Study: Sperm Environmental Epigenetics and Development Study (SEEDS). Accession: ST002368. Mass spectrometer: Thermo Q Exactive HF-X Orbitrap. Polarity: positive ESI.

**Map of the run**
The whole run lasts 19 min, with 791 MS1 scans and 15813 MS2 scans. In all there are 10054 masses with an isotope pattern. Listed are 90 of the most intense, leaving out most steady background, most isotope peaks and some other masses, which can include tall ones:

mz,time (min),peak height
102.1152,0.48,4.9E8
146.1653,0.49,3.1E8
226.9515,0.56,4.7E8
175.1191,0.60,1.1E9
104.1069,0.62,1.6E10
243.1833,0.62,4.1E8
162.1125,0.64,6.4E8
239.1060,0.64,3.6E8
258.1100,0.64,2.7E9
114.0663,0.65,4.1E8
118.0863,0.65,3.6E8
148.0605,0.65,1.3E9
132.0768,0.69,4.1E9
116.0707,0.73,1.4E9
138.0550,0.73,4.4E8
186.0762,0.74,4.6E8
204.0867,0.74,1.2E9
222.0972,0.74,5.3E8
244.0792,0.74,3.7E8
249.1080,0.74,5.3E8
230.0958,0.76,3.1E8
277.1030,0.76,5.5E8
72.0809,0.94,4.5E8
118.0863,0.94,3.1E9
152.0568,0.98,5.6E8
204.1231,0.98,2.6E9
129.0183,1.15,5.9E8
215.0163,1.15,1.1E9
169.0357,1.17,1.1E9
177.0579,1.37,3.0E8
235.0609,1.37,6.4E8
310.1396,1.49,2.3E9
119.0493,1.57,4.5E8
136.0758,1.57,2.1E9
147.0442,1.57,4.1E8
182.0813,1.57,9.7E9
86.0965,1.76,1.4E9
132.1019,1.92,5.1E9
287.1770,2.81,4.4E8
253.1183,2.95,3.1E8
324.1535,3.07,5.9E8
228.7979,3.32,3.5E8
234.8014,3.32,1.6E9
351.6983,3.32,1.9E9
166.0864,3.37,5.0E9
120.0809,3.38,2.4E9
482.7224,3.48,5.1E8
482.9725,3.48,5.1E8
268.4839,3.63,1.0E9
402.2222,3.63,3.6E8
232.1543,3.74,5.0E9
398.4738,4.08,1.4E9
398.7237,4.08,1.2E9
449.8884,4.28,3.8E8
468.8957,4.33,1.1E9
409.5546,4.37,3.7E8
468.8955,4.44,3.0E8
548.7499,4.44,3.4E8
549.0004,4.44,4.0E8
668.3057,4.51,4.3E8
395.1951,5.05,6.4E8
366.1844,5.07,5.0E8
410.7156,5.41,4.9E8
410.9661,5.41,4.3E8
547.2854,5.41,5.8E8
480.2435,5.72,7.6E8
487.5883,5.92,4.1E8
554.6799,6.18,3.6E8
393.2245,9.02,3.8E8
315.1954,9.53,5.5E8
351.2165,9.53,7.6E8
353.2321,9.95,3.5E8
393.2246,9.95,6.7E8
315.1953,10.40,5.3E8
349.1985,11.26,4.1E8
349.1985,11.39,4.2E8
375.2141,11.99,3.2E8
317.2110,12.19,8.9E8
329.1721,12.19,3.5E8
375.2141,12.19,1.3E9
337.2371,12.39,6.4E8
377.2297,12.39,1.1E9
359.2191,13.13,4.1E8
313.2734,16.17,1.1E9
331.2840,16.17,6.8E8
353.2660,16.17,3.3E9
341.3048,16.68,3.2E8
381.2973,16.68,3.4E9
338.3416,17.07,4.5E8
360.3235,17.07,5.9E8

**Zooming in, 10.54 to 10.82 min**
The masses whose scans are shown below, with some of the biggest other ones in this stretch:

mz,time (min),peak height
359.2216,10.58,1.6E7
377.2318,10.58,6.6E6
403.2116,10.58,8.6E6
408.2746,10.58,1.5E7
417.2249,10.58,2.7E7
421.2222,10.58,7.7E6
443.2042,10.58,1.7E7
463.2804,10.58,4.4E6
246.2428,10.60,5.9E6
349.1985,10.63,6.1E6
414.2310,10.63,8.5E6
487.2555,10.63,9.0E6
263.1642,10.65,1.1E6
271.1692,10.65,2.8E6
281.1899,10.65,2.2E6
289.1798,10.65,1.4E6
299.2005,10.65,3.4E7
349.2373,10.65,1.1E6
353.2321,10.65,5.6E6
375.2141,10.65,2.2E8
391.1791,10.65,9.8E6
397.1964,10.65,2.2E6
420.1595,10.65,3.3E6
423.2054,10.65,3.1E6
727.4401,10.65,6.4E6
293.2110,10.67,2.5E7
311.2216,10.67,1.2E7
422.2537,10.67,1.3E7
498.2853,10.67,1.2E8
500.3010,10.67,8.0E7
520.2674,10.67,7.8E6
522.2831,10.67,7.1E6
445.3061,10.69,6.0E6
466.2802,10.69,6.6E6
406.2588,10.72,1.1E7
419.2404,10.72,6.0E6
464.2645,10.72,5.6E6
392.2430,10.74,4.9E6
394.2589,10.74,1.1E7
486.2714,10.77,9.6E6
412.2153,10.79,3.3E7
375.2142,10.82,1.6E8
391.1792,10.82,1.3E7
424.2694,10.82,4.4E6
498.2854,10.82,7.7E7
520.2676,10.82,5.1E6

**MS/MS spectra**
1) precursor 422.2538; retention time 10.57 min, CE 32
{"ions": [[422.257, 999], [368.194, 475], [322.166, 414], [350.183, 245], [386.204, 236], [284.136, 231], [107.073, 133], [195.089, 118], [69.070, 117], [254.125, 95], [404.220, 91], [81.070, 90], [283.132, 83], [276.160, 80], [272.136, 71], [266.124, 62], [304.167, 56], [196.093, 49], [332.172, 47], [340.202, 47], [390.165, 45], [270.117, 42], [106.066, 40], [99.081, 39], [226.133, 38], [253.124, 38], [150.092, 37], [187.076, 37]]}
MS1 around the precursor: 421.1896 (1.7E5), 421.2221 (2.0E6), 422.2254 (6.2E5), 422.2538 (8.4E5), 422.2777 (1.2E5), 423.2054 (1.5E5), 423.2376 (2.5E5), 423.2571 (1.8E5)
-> Small ions: 106.066 C7H8N+, 99.081 C6H11O+, 81.070 C6H9+, 69.070 C5H9+. Formula: undetermined. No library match. The spectrum may be mixed.

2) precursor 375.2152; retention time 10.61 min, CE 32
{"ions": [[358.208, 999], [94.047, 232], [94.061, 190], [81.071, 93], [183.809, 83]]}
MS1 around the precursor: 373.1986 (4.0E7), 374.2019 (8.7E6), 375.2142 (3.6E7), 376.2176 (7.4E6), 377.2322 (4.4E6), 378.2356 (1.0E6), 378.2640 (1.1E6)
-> The ion is C20H32NaO5+. This scan alone may not settle the call.

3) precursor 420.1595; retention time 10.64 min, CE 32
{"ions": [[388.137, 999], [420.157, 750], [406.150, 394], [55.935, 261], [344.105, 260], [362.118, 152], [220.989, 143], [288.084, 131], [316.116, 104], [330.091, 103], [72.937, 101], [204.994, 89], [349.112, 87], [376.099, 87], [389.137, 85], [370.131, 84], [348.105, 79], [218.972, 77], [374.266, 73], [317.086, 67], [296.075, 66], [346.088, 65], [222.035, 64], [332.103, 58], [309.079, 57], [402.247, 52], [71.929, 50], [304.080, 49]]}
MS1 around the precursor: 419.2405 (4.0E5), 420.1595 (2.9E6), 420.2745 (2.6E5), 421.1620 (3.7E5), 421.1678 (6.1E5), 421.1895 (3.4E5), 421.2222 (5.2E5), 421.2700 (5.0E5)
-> Reads as iron adduct ion (FeC18H35NO4Cl+). This scan alone may not settle the call.

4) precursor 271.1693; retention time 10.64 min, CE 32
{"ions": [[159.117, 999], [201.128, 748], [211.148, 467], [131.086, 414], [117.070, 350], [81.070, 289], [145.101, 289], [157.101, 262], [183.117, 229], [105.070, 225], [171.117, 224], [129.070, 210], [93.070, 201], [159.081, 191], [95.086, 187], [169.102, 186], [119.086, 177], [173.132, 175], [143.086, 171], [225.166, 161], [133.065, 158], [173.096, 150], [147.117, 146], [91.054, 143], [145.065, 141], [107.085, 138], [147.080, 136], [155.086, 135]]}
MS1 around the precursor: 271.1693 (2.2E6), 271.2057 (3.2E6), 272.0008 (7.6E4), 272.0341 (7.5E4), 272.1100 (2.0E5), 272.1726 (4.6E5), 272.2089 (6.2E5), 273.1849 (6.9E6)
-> The ion is C18H23O2+.
Peak formulas, by exact mass:
211.148 C16H19+
201.128 C14H17O+
183.117 C14H15+
173.132 C13H17+
173.096 C12H13O+
171.117 C13H15+
169.102 C13H13+
159.117 C12H15+
159.081 C11H11O+
157.101 C12H13+
155.086 C12H11+
147.117 C11H15+
147.080 C10H11O+
145.101 C11H13+
145.065 C10H9O+
143.086 C11H11+
133.065 C9H9O+
131.086 C10H11+
129.070 C10H9+
119.086 C9H11+
117.070 C9H9+
107.085 C8H11+
105.070 C8H9+
95.086 C7H11+
93.070 C7H9+
91.054 C7H7+
81.070 C6H9+

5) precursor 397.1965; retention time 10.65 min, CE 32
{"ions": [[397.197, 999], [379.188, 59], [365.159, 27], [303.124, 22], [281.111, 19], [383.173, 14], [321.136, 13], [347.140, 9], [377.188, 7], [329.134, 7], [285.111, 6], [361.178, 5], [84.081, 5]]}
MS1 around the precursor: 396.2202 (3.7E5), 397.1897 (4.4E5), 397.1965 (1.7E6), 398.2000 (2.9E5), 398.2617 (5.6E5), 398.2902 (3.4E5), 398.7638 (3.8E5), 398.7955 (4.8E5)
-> Comes out with scan 2, and the two masses fit one molecule, C20H32O5, as [M+Na]+ there and [M+2Na-H]+ here. Going by this scan only: Mass differences fit C5H8 to 329.134. Small ions: 84.081 C5H10N+. Formula: undetermined. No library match.

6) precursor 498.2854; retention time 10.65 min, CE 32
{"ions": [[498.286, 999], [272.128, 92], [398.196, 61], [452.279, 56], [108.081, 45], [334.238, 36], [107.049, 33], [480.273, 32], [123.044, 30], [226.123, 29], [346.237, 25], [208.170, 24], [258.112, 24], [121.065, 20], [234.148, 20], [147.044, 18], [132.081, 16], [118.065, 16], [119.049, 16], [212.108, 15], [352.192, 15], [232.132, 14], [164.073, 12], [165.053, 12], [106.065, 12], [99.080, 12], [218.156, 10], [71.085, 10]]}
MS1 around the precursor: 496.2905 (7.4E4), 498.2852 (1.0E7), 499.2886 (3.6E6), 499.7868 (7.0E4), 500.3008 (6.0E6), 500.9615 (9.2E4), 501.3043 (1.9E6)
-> The ion is C29H40NO6+.
Peak formulas, by exact mass:
498.286 precursor
452.279 C28H38NO4+
398.196 C23H28NO5+
352.192 C22H26NO3+
334.238 C20H32NO3+
272.128 C16H18NO3+
258.112 C15H16NO3+
226.123 C15H16NO+
212.108 C14H14NO+
208.170 C13H22NO+
147.044 C9H7O2+
132.081 C9H10N+
123.044 C7H7O2+
121.065 C8H9O+
119.049 C8H7O+
118.065 C8H8N+
108.081 C7H10N+
107.049 C7H7O+
106.065 C7H8N+
99.080 C6H11O+
71.085 C5H11+

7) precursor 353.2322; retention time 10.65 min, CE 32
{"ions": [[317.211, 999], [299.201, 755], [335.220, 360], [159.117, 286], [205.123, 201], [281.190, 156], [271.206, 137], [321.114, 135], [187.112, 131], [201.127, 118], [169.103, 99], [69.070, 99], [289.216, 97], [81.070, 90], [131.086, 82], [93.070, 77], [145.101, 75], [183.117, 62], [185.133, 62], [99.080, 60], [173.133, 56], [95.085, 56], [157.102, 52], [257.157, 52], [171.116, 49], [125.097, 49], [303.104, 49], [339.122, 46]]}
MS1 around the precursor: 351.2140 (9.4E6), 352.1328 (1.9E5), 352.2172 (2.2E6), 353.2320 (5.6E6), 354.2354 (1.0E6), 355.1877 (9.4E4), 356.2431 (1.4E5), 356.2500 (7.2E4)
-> Ion C20H33O5+, likely [M+H]+ of C20H32O5; structure open.
Peak formulas, by exact mass:
317.211 C20H29O3+
299.201 C20H27O2+
289.216 C19H29O2+
281.190 C20H25O+
271.206 C19H27O+
205.123 C13H17O2+
187.112 C13H15O+
185.133 C14H17+
183.117 C14H15+
173.133 C13H17+
159.117 C12H15+
157.102 C12H13+
145.101 C11H13+
131.086 C10H11+
125.097 C8H13O+
99.080 C6H11O+
95.085 C7H11+
93.070 C7H9+
81.070 C6H9+
69.070 C5H9+
Possible structures for C20H32O5 [M+H]+ (probability):
15-keto Prostaglandin E1, CCCCCC(=O)C=CC1C(O)CC(=O)C1CCCCCCC(=O)O (0.15)
20-hydroxy prostaglandin A1, O=C(O)CCCCCCC1C(=O)C=CC1C=CC(O)CCCCCO (0.08)
other (0.77)

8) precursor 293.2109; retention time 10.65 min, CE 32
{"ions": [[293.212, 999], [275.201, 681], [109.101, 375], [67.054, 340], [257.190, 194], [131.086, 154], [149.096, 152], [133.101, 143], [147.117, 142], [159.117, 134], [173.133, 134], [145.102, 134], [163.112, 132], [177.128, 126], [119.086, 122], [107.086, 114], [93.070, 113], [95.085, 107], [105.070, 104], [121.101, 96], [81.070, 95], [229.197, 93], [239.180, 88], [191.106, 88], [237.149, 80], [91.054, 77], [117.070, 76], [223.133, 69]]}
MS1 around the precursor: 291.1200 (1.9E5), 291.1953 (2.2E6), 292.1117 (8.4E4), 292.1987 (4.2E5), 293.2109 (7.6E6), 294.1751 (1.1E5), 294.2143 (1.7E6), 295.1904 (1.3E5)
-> The ion is C18H29O3+.
Peak formulas, by exact mass:
293.212 precursor
275.201 C18H27O2+
257.190 C18H25O+
239.180 C18H23+
237.149 C14H21O3+
223.133 C13H19O3+
191.106 C12H15O2+
177.128 C12H17O+
173.133 C13H17+
163.112 C11H15O+
159.117 C12H15+
149.096 C10H13O+
147.117 C11H15+
145.102 C11H13+
133.101 C10H13+
131.086 C10H11+
121.101 C9H13+
119.086 C9H11+
117.070 C9H9+
109.101 C8H13+
107.086 C8H11+
105.070 C8H9+
95.085 C7H11+
93.070 C7H9+
91.054 C7H7+
81.070 C6H9+
67.054 C5H7+

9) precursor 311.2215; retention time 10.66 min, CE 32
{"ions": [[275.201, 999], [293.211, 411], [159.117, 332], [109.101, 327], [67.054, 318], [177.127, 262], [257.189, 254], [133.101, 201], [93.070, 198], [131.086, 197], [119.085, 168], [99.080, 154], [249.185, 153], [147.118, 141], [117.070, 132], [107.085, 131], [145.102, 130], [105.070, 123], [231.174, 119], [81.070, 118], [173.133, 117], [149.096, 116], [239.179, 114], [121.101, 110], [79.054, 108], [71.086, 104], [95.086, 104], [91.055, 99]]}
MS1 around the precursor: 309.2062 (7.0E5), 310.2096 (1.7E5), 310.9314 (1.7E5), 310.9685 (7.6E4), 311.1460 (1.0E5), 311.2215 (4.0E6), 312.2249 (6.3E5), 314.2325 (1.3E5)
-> The ion is C18H31O4+.
Peak formulas, by exact mass:
293.211 C18H29O3+
275.201 C18H27O2+
257.189 C18H25O+
249.185 C16H25O2+
239.179 C18H23+
231.174 C16H23O+
177.127 C12H17O+
159.117 C12H15+
149.096 C10H13O+
147.118 C11H15+
145.102 C11H13+
133.101 C10H13+
131.086 C10H11+
121.101 C9H13+
119.085 C9H11+
117.070 C9H9+
109.101 C8H13+
107.085 C8H11+
105.070 C8H9+
99.080 C6H11O+
95.086 C7H11+
93.070 C7H9+
91.055 C7H7+
81.070 C6H9+
79.054 C6H7+
71.086 C5H11+
67.054 C5H7+

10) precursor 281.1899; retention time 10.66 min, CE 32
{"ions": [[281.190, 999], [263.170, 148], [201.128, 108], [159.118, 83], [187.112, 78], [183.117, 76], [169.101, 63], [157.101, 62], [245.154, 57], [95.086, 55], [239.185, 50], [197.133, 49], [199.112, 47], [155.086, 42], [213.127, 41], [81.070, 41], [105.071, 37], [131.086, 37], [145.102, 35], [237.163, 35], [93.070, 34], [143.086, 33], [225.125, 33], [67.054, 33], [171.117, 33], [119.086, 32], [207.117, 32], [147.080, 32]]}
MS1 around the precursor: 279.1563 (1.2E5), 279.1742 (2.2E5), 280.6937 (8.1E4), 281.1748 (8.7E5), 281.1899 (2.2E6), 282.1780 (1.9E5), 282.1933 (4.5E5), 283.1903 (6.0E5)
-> The ion is C20H25O+.
Peak formulas, by exact mass:
281.190 precursor
237.163 C18H21+
213.127 C15H17O+
207.117 C16H15+
201.128 C14H17O+
199.112 C14H15O+
197.133 C15H17+
187.112 C13H15O+
183.117 C14H15+
171.117 C13H15+
169.101 C13H13+
159.118 C12H15+
157.101 C12H13+
155.086 C12H11+
147.080 C10H11O+
145.102 C11H13+
143.086 C11H11+
131.086 C10H11+
119.086 C9H11+
105.071 C8H9+
95.086 C7H11+
93.070 C7H9+
81.070 C6H9+
67.054 C5H7+

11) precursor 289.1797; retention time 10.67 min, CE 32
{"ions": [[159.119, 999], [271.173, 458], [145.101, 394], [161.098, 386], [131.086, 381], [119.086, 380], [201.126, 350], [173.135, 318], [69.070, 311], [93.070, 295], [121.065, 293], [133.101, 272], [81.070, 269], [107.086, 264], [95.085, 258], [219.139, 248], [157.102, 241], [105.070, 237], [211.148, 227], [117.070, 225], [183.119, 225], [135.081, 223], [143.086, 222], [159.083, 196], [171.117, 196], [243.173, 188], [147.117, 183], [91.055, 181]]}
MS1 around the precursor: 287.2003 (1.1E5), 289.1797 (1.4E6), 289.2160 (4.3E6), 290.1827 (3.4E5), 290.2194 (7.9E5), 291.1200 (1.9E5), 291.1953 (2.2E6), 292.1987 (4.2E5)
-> The ion is C18H25O3+. The spectrum may be mixed.
Peak formulas, by exact mass:
219.139 C14H19O2+
211.148 C16H19+
171.117 C13H15+
157.102 C12H13+
147.117 C11H15+
145.101 C11H13+
143.086 C11H11+
135.081 C9H11O+
133.101 C10H13+
131.086 C10H11+
121.065 C8H9O+
119.086 C9H11+
117.070 C9H9+
107.086 C8H11+
105.070 C8H9+
95.085 C7H11+
93.070 C7H9+
91.055 C7H7+
81.070 C6H9+
69.070 C5H9+

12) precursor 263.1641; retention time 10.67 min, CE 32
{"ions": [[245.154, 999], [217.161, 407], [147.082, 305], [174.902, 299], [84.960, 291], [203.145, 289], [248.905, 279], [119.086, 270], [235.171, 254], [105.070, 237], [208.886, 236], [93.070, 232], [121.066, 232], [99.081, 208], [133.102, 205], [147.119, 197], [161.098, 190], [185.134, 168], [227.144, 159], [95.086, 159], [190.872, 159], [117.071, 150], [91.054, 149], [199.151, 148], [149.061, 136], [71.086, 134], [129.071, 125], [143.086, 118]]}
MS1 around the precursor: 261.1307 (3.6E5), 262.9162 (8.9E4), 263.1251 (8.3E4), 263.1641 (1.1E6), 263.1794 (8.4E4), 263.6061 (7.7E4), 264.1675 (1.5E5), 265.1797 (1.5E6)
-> Mass differences fit H2O to 245.154, CO to 235.171, 2 H2O to 227.144. Small ions: 133.102 C10H13+, 105.070 C8H9+, 99.081 C6H11O+, 93.070 C7H9+, 91.054 C7H7+, 71.086 C5H11+. Formula: undetermined. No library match.

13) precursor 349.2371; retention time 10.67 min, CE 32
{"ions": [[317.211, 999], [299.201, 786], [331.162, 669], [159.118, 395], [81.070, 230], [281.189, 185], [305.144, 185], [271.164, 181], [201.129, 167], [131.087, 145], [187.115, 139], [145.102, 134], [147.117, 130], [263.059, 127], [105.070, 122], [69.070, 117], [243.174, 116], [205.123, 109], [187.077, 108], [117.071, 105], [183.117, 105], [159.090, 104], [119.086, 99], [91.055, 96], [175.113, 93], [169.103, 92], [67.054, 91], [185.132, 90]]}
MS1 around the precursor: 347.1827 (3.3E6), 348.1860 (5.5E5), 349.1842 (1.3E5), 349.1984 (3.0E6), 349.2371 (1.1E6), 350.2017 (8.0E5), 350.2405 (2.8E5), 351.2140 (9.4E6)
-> The ion is C21H33O4+.
Peak formulas, by exact mass:
317.211 C20H29O3+
299.201 C20H27O2+
243.174 C17H23O+
205.123 C13H17O2+
185.132 C14H17+
183.117 C14H15+
147.117 C11H15+
145.102 C11H13+
119.086 C9H11+
105.070 C8H9+
91.055 C7H7+
81.070 C6H9+
69.070 C5H9+
67.054 C5H7+

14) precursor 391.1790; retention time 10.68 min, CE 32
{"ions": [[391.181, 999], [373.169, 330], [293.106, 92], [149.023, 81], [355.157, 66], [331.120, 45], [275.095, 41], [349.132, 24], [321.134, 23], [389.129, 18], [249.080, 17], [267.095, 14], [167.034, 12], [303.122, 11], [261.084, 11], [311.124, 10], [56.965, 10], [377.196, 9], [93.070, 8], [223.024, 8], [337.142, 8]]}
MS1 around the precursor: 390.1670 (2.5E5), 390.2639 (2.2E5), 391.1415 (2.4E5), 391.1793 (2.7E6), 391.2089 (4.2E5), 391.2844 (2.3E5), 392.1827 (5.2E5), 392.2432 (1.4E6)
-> Mass differences fit H2O to 373.169, 2 H2O to 355.157. Candidate ion formulas, none certain: C19H24FN4O4+, score 0.27; C18H31O7S+, score 0.19. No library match.

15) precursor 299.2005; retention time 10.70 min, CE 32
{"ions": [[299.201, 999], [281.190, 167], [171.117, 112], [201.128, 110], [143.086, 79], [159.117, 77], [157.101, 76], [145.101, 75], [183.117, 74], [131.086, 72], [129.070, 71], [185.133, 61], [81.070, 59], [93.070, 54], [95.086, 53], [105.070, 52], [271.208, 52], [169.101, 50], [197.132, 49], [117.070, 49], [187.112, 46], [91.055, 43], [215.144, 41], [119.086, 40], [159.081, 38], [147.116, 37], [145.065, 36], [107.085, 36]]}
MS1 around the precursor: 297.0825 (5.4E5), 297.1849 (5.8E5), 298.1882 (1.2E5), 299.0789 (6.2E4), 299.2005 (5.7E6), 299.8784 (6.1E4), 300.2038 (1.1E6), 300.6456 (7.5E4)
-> The ion is C20H27O2+.
Peak formulas, by exact mass:
299.201 precursor
281.190 C20H25O+
215.144 C15H19O+
201.128 C14H17O+
197.132 C15H17+
187.112 C13H15O+
185.133 C14H17+
183.117 C14H15+
171.117 C13H15+
169.101 C13H13+
159.117 C12H15+
159.081 C11H11O+
157.101 C12H13+
147.116 C11H15+
145.101 C11H13+
145.065 C10H9O+
143.086 C11H11+
131.086 C10H11+
129.070 C10H9+
119.086 C9H11+
117.070 C9H9+
107.085 C8H11+
105.070 C8H9+
95.086 C7H11+
93.070 C7H9+
91.055 C7H7+
81.070 C6H9+

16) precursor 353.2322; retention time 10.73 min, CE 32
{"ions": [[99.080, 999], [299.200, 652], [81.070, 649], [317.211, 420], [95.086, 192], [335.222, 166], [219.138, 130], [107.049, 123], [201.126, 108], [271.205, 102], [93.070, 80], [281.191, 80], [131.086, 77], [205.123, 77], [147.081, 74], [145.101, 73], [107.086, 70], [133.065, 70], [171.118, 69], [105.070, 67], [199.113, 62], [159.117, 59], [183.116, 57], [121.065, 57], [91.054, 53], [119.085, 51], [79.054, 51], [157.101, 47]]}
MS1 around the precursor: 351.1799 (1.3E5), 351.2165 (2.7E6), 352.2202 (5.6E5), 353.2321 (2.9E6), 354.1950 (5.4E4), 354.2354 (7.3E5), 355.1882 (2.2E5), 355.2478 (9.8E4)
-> The ion is C20H33O5+.
Peak formulas, by exact mass:
335.222 C20H31O4+
317.211 C20H29O3+
299.200 C20H27O2+
281.191 C20H25O+
271.205 C19H27O+
219.138 C14H19O2+
205.123 C13H17O2+
183.116 C14H15+
159.117 C12H15+
157.101 C12H13+
147.081 C10H11O+
145.101 C11H13+
133.065 C9H9O+
131.086 C10H11+
121.065 C8H9O+
119.085 C9H11+
107.086 C8H11+
107.049 C7H7O+
105.070 C8H9+
99.080 C6H11O+
95.086 C7H11+
93.070 C7H9+
91.054 C7H7+
81.070 C6H9+
79.054 C6H7+

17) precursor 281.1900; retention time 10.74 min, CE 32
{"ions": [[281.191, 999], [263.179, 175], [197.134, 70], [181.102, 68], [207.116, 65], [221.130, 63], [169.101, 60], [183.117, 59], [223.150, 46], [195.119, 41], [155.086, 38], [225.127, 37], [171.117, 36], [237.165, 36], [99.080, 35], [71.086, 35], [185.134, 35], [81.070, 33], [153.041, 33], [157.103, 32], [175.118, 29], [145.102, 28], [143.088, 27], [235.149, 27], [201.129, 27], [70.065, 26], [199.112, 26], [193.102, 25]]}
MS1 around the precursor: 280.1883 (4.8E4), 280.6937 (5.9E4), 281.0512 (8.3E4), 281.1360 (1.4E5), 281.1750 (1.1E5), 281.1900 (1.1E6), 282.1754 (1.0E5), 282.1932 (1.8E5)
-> Mass differences fit H2O to 263.179, C2H6O to 235.149, C4H8 to 225.127. Small ions: 171.117 C13H15+, 155.086 C12H11+, 145.102 C11H13+, 99.080 C6H11O+, 81.070 C6H9+, 71.086 C5H11+, 70.065 C4H8N+. Formula: undetermined. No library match.

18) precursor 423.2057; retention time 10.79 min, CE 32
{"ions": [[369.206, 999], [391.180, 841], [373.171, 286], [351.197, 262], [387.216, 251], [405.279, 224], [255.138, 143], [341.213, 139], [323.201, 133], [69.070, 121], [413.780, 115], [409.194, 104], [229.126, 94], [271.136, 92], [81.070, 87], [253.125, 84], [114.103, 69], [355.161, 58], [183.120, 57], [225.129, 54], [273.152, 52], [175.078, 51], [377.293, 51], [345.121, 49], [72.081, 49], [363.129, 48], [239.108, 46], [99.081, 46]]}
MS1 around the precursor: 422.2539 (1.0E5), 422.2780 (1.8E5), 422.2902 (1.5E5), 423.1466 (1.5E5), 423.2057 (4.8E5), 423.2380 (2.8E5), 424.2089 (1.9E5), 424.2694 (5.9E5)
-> Mass differences fit CH4O to 391.180. Small ions: 81.070 C6H9+, 69.070 C5H9+. Formula: undetermined. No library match. The spectrum may be mixed.

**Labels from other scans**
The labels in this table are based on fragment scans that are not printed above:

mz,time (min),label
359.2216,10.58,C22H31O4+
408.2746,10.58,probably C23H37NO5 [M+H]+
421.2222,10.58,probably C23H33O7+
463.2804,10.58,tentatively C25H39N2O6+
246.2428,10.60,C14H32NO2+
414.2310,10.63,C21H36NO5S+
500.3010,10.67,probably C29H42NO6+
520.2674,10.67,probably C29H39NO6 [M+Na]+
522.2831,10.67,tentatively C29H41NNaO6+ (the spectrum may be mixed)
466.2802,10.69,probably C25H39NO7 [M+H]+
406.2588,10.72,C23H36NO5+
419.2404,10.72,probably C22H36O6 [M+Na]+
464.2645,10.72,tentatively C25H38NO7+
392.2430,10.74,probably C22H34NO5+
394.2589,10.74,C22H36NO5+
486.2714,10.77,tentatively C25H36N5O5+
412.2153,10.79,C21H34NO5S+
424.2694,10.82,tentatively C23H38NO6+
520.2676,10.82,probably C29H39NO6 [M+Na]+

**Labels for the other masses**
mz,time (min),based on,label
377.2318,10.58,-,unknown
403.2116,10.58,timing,probably [M+H-H2O]+ of the molecule that gives 421.2222 (C23H32O7)
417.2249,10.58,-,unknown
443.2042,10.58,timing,probably [M+Na]+ of the molecule that gives 421.2222 (C23H32O7)
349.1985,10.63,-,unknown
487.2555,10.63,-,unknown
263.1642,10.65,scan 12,unknown
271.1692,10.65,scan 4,C18H23O2+
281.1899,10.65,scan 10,C20H25O+
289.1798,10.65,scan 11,C18H25O3+ (the spectrum may be mixed)
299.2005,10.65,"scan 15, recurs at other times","C20H27O2+ (perhaps background, or a peak's tail)"
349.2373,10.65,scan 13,C21H33O4+
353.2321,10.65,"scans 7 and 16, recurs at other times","probably C20H32O5 [M+H]+ (perhaps background, or a peak's tail)"
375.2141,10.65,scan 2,"probably C20H32NaO5+, which with 397.1964 and 727.4401 fits [M+Na]+ of C20H32O5"
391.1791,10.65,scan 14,unknown
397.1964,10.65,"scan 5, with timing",probably [M+2Na-H]+ of the molecule that gives 375.2141 (C20H32O5)
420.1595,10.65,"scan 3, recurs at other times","probably an iron adduct ion (perhaps background, or a peak's tail)"
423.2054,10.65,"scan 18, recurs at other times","unknown (perhaps background, or a peak's tail)"
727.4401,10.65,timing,probably [2M+Na]+ of the molecule that gives 375.2141 (C20H32O5)
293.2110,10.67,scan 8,C18H29O3+
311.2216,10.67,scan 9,C18H31O4+
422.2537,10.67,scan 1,unknown
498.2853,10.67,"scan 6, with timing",probably [M+H]+ of the molecule that gives 520.2674 (C29H39NO6)
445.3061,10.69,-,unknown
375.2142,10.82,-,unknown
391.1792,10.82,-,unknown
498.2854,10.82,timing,probably [M+H]+ of the molecule that gives 520.2676 (C29H39NO6)

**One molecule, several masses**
- At 10.58 min, 3 masses probably come from one molecule, C23H32O7: 421.2222 [M+H]+, 443.2042 [M+Na]+ and 403.2116 [M+H-H2O]+.
- At 10.65 min, 3 masses probably come from one molecule, C20H32O5: 375.2141 [M+Na]+, 397.1964 [M+2Na-H]+ and 727.4401 [2M+Na]+.
- At 10.67 min, 2 masses probably come from one molecule, C29H39NO6: 520.2674 [M+Na]+ and 498.2853 [M+H]+.
- At 10.82 min, 2 masses probably come from one molecule, C29H39NO6: 520.2676 [M+Na]+ and 498.2854 [M+H]+.